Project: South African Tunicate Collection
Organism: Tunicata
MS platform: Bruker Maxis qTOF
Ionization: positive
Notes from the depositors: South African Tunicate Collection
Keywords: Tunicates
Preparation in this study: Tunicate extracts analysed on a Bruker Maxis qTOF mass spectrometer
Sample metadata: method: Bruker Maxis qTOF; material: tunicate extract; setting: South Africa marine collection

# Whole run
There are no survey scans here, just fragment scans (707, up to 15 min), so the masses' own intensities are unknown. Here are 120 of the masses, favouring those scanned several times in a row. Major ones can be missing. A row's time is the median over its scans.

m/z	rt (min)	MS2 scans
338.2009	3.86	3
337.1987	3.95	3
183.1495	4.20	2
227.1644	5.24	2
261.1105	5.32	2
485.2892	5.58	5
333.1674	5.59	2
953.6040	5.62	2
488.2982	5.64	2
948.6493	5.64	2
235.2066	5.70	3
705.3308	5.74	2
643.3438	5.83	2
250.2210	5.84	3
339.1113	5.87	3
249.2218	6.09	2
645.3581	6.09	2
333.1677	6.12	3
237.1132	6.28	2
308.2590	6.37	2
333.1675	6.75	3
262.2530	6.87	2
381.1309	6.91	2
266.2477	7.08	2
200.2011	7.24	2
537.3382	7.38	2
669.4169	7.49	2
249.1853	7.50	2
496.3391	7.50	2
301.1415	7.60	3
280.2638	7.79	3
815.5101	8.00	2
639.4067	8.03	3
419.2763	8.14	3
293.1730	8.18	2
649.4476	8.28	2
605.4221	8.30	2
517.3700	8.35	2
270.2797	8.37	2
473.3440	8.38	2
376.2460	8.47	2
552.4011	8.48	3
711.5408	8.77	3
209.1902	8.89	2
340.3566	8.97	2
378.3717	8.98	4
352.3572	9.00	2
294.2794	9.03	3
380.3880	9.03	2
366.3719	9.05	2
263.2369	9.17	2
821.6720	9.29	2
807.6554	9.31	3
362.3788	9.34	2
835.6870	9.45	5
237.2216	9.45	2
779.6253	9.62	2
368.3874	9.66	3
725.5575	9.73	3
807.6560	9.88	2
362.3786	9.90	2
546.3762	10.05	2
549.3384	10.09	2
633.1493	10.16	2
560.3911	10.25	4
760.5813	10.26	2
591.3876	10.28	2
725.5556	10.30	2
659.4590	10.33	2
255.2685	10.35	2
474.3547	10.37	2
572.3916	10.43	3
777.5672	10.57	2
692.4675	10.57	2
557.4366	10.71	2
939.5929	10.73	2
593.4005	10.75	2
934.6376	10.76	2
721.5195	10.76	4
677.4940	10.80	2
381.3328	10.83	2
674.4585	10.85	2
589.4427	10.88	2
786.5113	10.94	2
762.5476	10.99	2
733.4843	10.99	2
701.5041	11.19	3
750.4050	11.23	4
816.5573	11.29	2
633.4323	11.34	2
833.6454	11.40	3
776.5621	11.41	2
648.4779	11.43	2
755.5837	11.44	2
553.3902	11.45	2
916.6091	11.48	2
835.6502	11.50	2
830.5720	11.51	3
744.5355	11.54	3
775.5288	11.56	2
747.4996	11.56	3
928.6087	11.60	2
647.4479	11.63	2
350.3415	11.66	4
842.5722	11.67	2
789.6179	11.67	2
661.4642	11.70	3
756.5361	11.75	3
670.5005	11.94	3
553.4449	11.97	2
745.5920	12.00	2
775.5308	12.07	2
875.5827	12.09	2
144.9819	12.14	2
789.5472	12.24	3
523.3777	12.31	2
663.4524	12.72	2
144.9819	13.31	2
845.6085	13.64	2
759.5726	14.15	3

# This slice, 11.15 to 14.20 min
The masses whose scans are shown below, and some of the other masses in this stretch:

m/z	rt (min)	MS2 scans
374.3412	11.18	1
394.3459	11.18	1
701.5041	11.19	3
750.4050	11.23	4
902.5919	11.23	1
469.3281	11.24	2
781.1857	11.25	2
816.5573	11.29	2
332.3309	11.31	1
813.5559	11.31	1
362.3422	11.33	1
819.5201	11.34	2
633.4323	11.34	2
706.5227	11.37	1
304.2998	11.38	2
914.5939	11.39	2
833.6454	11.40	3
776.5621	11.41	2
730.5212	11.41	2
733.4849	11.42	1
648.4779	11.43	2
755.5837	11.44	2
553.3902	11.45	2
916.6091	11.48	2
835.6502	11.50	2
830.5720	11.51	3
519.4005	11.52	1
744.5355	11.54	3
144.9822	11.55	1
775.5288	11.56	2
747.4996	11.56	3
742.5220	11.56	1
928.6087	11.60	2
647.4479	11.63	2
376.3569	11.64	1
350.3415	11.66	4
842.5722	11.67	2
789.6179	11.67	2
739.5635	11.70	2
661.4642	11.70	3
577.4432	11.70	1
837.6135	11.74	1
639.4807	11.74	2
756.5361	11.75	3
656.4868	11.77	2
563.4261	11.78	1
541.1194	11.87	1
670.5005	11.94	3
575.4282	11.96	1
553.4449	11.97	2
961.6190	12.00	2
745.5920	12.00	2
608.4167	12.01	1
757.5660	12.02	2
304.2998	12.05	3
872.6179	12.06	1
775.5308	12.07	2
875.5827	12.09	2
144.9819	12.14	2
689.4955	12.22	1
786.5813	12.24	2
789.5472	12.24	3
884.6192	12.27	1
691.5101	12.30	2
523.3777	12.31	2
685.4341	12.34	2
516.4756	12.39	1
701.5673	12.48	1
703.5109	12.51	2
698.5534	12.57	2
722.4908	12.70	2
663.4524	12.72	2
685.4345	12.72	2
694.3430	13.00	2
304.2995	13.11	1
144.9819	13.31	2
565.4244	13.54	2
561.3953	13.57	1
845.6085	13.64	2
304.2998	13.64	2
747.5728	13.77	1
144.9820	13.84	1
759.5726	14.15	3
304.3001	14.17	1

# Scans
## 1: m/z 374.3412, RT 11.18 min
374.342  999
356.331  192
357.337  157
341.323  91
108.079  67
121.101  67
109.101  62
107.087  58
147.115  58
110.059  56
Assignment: Composition C25H44NO+; not identified further.

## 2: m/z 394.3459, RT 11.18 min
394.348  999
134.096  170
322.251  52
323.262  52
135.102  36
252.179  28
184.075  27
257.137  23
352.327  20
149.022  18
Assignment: Tentatively DODPA, CC(C)(C)CC(C)(C)c1ccc(Nc2ccc(C(C)(C)CC(C)(C)C)cc2)cc1 (C28H43N, [M+H]+). This scan alone may not settle the call. Estimated probability 0.53.
Peak formulas, by exact mass: 134.096 C9H12N+; 394.348 C28H44N+ precursor
Structure candidates for C28H43N [M+H]+, most likely first: DODPA, CC(C)(C)CC(C)(C)c1ccc(Nc2ccc(C(C)(C)CC(C)(C)C)cc2)cc1 (0.53); CCCCCC(C)(C)c1ccc(Nc2ccc(C(C)(C)CCCCC)cc2)cc1 (0.04); CCC(C)(C)C(C)(C)c1ccc(Nc2ccc(C(C)(C)C(C)(C)CC)cc2)cc1 (0.03); other (0.40)

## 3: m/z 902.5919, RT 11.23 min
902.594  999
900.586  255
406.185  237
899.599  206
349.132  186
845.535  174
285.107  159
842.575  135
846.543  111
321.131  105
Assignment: Precursor loses C2H4O2 to 842.575.

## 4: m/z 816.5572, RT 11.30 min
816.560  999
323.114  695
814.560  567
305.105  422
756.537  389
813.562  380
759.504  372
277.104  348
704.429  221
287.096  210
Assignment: Precursor loses C2H4O2 to 756.537.

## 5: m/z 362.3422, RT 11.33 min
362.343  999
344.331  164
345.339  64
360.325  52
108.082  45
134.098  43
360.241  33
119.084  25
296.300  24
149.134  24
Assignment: Composition C24H44NO+; not identified further.

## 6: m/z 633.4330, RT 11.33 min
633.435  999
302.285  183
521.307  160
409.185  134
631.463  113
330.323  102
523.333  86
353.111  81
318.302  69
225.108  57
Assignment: Best ion formula, uncertain: C35H62NaO8+. This scan alone may not settle the call.

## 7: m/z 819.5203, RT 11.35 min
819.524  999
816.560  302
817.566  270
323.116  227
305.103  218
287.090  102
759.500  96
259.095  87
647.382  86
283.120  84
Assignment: C44H76NaO12+; most likely C44H76O12 as [M+Na]+. No structure assigned. Estimated probability 0.75.
Peak formulas, by exact mass: 283.120 C14H19O6+; 287.090 C14H16NaO5+; 305.103 C16H17O6+; 647.382 C34H56NaO10+; 759.500 C42H72NaO10+; 819.524 C44H76NaO12+ precursor

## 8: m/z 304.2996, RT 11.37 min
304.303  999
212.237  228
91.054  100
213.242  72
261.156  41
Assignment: Benzododecinium, CCCCCCCCCCCC[N+](C)(C)Cc1ccccc1 or a close isomer (C21H38N, [M]+). Estimated probability 0.96.
Peak formulas, by exact mass: 91.054 C7H7+; 212.237 C14H30N+; 304.303 C21H38N+ precursor

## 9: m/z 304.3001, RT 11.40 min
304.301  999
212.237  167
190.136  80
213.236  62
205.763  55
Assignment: Composition C21H38N+; not identified further.

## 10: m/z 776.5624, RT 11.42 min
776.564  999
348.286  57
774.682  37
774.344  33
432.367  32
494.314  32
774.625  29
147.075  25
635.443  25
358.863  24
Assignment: Best ion formula, uncertain: C45H79NO7P+. This scan alone may not settle the call.

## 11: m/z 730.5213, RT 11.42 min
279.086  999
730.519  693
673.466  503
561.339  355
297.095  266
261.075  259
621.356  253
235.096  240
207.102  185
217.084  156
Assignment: Candidate ion formulas, none certain: C36H77NO11P+, score 0.09.

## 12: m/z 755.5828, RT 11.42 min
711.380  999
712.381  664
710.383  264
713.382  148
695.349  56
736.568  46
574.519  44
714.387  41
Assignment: Best ion formula, uncertain: C43H80NO9+. The selected precursor is its M+1 isotope peak.

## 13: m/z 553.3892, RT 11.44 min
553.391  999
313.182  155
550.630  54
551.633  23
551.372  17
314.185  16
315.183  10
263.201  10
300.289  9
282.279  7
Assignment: Best ion formula, uncertain: C30H58NaO5S+. Estimated probability 0.71.
Structure candidates for C30H58O5S [M+Na]+, most likely first: Didodecyl 3,3'-sulphinylbispropionate, CCCCCCCCCCCCOC(=O)CC[S+]([O-])CCC(=O)OCCCCCCCCCCCC (0.37); other (0.63)

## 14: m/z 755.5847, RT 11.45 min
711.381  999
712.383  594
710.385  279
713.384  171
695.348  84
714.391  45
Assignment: Best ion formula, uncertain: C43H80NO9+. The selected precursor is its M+1 isotope peak.

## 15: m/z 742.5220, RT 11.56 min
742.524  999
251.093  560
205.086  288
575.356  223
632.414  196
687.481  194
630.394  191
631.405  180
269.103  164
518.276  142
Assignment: Candidate ion formulas, none certain: C37H77NO11P+, score 0.11.

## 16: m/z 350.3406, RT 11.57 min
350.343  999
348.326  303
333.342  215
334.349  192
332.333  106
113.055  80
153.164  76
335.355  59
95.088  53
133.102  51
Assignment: Best ion formula, uncertain: C23H44NO+.

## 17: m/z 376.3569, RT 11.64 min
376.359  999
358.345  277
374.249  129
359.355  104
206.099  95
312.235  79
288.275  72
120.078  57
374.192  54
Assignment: Best ion formula, uncertain: C25H46NO+.

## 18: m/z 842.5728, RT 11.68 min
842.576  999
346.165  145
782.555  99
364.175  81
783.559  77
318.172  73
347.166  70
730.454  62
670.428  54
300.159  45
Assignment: Precursor loses C2H4O2 to 782.555.

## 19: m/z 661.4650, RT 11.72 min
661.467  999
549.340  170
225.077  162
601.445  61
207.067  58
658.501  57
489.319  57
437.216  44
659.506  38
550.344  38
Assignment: Candidate ion formulas, none certain: C37H66NaO8+, score 0.16. Precursor loses C2H4O2 to 601.445.

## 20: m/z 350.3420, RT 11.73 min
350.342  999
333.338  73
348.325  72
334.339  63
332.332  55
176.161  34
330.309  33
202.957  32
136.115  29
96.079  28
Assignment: Best ion formula, uncertain: C23H44NO+.

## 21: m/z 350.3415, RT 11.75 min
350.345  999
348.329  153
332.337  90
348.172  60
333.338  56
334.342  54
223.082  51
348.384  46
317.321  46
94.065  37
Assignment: Best ion formula, uncertain: C23H44NO+.

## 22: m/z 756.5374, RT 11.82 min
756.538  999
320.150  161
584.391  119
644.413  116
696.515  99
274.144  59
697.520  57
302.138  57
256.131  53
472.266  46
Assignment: Precursor loses C2H4O2 to 696.515.

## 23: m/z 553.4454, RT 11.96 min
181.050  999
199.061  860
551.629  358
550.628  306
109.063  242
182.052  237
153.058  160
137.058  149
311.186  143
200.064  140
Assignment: Best ion formula, uncertain: C33H61O6+. Another ion of the same compound would help confirm this. Estimated probability 0.71.
Peak formulas, by exact mass: 181.050 C9H9O4+; 199.061 C9H11O5+; 311.186 C17H27O5+

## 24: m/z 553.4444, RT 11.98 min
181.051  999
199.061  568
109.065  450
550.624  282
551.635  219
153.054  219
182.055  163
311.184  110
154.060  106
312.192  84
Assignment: C33H61O6+; most likely C33H60O6 as [M+H]+. No structure assigned. Estimated probability 0.94.
Peak formulas, by exact mass: 109.065 C7H9O+; 153.054 C8H9O3+; 181.051 C9H9O4+; 199.061 C9H11O5+; 311.184 C17H27O5+
Structure candidates for C33H60O6 [M+H]+, most likely first: tris(2-ethylhexyl) cyclohexane-1,2,4-tricarboxylate, CCCCC(CC)COC(=O)C1CCC(C(=O)OCC(CC)CCCC)C(C(=O)OCC(CC)CCCC)C1 (0.18); tris(2-ethylhexyl) cyclohexane-1,2,3-tricarboxylate, CCCCC(CC)COC(=O)C1CCCC(C(=O)OCC(CC)CCCC)C1C(=O)OCC(CC)CCCC (0.13); trioctyl cyclohexane-1,3,5-tricarboxylate, CCCCCCCCOC(=O)C1CC(C(=O)OCCCCCCCC)CC(C(=O)OCCCCCCCC)C1 (0.06); tris(2-ethylhexyl) cyclohexane-1,3,5-tricarboxylate, CCCCC(CC)COC(=O)C1CC(C(=O)OCC(CC)CCCC)CC(C(=O)OCC(CC)CCCC)C1 (0.04); tris(6-methylheptyl) cyclohexane-1,3,5-tricarboxylate, CC(C)CCCCCOC(=O)C1CC(C(=O)OCCCCCC(C)C)CC(C(=O)OCCCCCC(C)C)C1 (0.03); other (0.56)

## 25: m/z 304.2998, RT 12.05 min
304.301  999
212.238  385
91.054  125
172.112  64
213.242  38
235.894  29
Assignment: Benzododecinium, CCCCCCCCCCCC[N+](C)(C)Cc1ccccc1 or a close isomer (C21H38N, [M]+). Estimated probability 0.96.
Peak formulas, by exact mass: 91.054 C7H7+; 212.238 C14H30N+; 304.301 C21H38N+ precursor

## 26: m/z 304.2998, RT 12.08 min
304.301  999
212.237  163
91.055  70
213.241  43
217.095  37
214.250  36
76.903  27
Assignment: Composition C21H38N+; not identified further. Estimated probability 0.96. Likely class: Benzene and substituted derivatives. This scan alone may not settle the call.
Peak formulas, by exact mass: 91.055 C7H7+; 212.237 C14H30N+; 304.301 C21H38N+ precursor

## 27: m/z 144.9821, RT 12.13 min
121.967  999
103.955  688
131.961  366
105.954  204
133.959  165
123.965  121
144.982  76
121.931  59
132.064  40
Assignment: Likely inorganic or metal-containing ion. Estimated probability 0.80.

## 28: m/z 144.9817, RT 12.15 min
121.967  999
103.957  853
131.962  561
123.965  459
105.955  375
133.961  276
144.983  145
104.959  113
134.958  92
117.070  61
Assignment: Likely inorganic or metal-containing ion. Estimated probability 0.80.

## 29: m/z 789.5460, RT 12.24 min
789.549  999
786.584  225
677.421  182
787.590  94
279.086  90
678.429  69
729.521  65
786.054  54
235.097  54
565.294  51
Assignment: Not annotated.

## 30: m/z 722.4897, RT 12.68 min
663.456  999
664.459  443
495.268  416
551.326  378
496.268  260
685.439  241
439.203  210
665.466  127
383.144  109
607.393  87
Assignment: Best ion formula, uncertain: C44H69NO5P+. Estimated probability 0.58.
Peak formulas, by exact mass: 439.203 C26H32O4P+; 495.268 C30H40O4P+; 551.326 C34H48O4P+; 607.393 C38H56O4P+; 663.456 C42H64O4P+; 665.466 C42H66O4P+

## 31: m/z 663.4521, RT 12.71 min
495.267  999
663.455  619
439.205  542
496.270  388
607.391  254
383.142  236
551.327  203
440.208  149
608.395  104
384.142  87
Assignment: [M+H]+ of Tris(2,4-di-tert-butylphenyl)phosphate (C42H63O4P); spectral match. CC(C)(C)c1ccc(OP(=O)(Oc2ccc(C(C)(C)C)cc2C(C)(C)C)Oc2ccc(C(C)(C)C)cc2C(C)(C)C)c(C(C)(C)C)c1.
Peak formulas, by exact mass: 383.142 C22H24O4P+; 439.205 C26H32O4P+; 495.267 C30H40O4P+; 551.327 C34H48O4P+; 607.391 C38H56O4P+; 663.455 C42H64O4P+ precursor

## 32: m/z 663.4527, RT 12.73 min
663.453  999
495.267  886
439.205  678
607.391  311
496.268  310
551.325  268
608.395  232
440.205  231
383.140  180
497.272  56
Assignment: Tris(2,4-di-tert-butylphenyl)phosphate, C42H63O4P, [M+H]+, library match (level 2). SMILES CC(C)(C)c1ccc(OP(=O)(Oc2ccc(C(C)(C)C)cc2C(C)(C)C)Oc2ccc(C(C)(C)C)cc2C(C)(C)C)c(C(C)(C)C)c1.
Peak formulas, by exact mass: 383.140 C22H24O4P+; 439.205 C26H32O4P+; 495.267 C30H40O4P+; 551.325 C34H48O4P+; 607.391 C38H56O4P+; 663.453 C42H64O4P+ precursor

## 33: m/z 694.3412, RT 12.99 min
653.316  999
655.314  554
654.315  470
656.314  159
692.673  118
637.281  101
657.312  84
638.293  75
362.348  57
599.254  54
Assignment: Candidate ion formulas, none certain: C28H57NO16P+, score 0.11.

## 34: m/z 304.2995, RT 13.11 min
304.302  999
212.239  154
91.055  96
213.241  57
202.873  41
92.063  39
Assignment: Benzododecinium, CCCCCCCCCCCC[N+](C)(C)Cc1ccccc1 or a close isomer (C21H38N, [M]+). Estimated probability 0.95. Likely class: Benzene and substituted derivatives.
Peak formulas, by exact mass: 91.055 C7H7+; 212.239 C14H30N+; 304.302 C21H38N+ precursor

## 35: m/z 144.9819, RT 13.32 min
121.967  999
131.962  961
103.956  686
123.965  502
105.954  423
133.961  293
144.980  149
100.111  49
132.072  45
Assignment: Likely inorganic or metal-containing ion. Estimated probability 0.80.

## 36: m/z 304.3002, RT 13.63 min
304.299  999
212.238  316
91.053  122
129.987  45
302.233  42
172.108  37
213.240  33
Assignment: Benzododecinium, CCCCCCCCCCCC[N+](C)(C)Cc1ccccc1 or a close isomer (C21H38N, [M]+). Estimated probability 0.94.
Peak formulas, by exact mass: 91.053 C7H7+; 212.238 C14H30N+; 304.299 C21H38N+ precursor

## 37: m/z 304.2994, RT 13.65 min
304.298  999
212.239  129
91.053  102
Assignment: Benzododecinium, CCCCCCCCCCCC[N+](C)(C)Cc1ccccc1 or a close isomer (C21H38N, [M]+). Estimated probability 0.97. Likely class: Benzene and substituted derivatives.
Peak formulas, by exact mass: 91.053 C7H7+; 212.239 C14H30N+; 304.298 C21H38N+ precursor

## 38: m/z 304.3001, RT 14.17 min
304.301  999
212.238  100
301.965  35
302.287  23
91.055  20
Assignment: Composition C21H38N+; not identified further. Estimated probability 1.00.
Peak formulas, by exact mass: 91.055 C7H7+; 212.238 C14H30N+; 304.301 C21H38N+ precursor

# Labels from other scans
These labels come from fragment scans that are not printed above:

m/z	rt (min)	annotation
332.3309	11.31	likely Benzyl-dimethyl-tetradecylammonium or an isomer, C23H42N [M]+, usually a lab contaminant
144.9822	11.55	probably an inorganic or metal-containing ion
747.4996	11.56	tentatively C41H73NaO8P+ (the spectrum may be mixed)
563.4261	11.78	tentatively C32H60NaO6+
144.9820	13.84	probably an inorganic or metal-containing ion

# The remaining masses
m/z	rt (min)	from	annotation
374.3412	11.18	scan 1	probably C25H44NO+
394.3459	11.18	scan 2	tentatively DODPA, C28H43N [M+H]+, usually a lab contaminant
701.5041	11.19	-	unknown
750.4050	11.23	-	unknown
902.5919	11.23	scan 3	unknown
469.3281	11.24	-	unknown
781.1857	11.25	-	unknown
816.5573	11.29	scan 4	unknown
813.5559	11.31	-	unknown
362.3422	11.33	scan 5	probably C24H44NO+
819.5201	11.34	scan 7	probably C44H76O12 [M+Na]+
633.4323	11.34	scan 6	tentatively C35H62NaO8+
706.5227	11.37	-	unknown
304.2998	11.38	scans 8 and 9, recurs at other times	Benzododecinium or an isomer, C21H38N [M]+, usually a lab contaminant (perhaps background, or a peak's tail)
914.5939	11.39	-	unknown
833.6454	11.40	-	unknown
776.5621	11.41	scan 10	tentatively C45H79NO7P+
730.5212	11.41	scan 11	unknown
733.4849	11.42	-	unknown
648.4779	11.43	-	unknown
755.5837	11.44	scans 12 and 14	perhaps an isotope peak of C43H80NO9+
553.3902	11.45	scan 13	tentatively C30H58NaO5S+
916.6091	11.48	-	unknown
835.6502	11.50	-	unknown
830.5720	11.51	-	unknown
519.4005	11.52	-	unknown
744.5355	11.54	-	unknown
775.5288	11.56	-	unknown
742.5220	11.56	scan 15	unknown
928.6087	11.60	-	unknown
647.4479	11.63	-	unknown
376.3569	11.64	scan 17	tentatively C25H46NO+
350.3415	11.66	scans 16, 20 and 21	tentatively C23H44NO+
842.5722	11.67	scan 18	unknown
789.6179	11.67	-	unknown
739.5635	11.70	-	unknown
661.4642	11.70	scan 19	unknown
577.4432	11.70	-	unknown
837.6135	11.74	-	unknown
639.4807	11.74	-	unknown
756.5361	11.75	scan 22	unknown
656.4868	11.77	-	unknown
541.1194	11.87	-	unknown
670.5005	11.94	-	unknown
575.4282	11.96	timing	probably [M+Na]+ of the molecule that gives 553.4449 (C33H60O6)
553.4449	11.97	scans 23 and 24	probably C33H60O6 [M+H]+
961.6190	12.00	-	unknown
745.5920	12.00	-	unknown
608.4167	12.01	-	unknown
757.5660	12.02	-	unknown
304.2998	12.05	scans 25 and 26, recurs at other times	Benzododecinium or an isomer, C21H38N [M]+, usually a lab contaminant (perhaps background, or a peak's tail)
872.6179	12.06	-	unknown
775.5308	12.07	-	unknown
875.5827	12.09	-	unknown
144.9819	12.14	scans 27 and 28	probably an inorganic or metal-containing ion
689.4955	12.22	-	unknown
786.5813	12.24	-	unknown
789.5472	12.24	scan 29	unknown
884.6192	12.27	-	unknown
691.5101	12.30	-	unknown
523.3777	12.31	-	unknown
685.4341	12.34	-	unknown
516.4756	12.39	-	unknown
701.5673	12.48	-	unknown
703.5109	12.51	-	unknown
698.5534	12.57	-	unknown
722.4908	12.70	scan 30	tentatively C44H69NO5P+
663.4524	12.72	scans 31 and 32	putatively Tris(2,4-di-tert-butylphenyl)phosphate, C42H63O4P [M+H]+, usually a lab contaminant
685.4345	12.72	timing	probably [M+Na]+ of the molecule that gives 663.4524 (putatively Tris(2,4-di-tert-butylphenyl)phosphate), usually a lab contaminant
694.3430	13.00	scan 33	unknown
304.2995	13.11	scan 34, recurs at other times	Benzododecinium or an isomer, C21H38N [M]+, usually a lab contaminant (perhaps background, or a peak's tail)
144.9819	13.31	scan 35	probably an inorganic or metal-containing ion
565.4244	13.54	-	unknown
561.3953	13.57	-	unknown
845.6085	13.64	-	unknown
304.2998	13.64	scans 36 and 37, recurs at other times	Benzododecinium or an isomer, C21H38N [M]+, usually a lab contaminant (perhaps background, or a peak's tail)
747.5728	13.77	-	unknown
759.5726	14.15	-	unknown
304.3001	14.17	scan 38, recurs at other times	C21H38N+ (perhaps background, or a peak's tail)

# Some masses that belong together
- At 11.97 min, 2 masses probably come from one molecule, C33H60O6: 553.4449 [M+H]+ and 575.4282 [M+Na]+.
- At 12.72 min, 2 masses probably come from one molecule, putatively Tris(2,4-di-tert-butylphenyl)phosphate (C42H63O4P), usually a lab contaminant: 663.4524 [M+H]+ and 685.4345 [M+Na]+.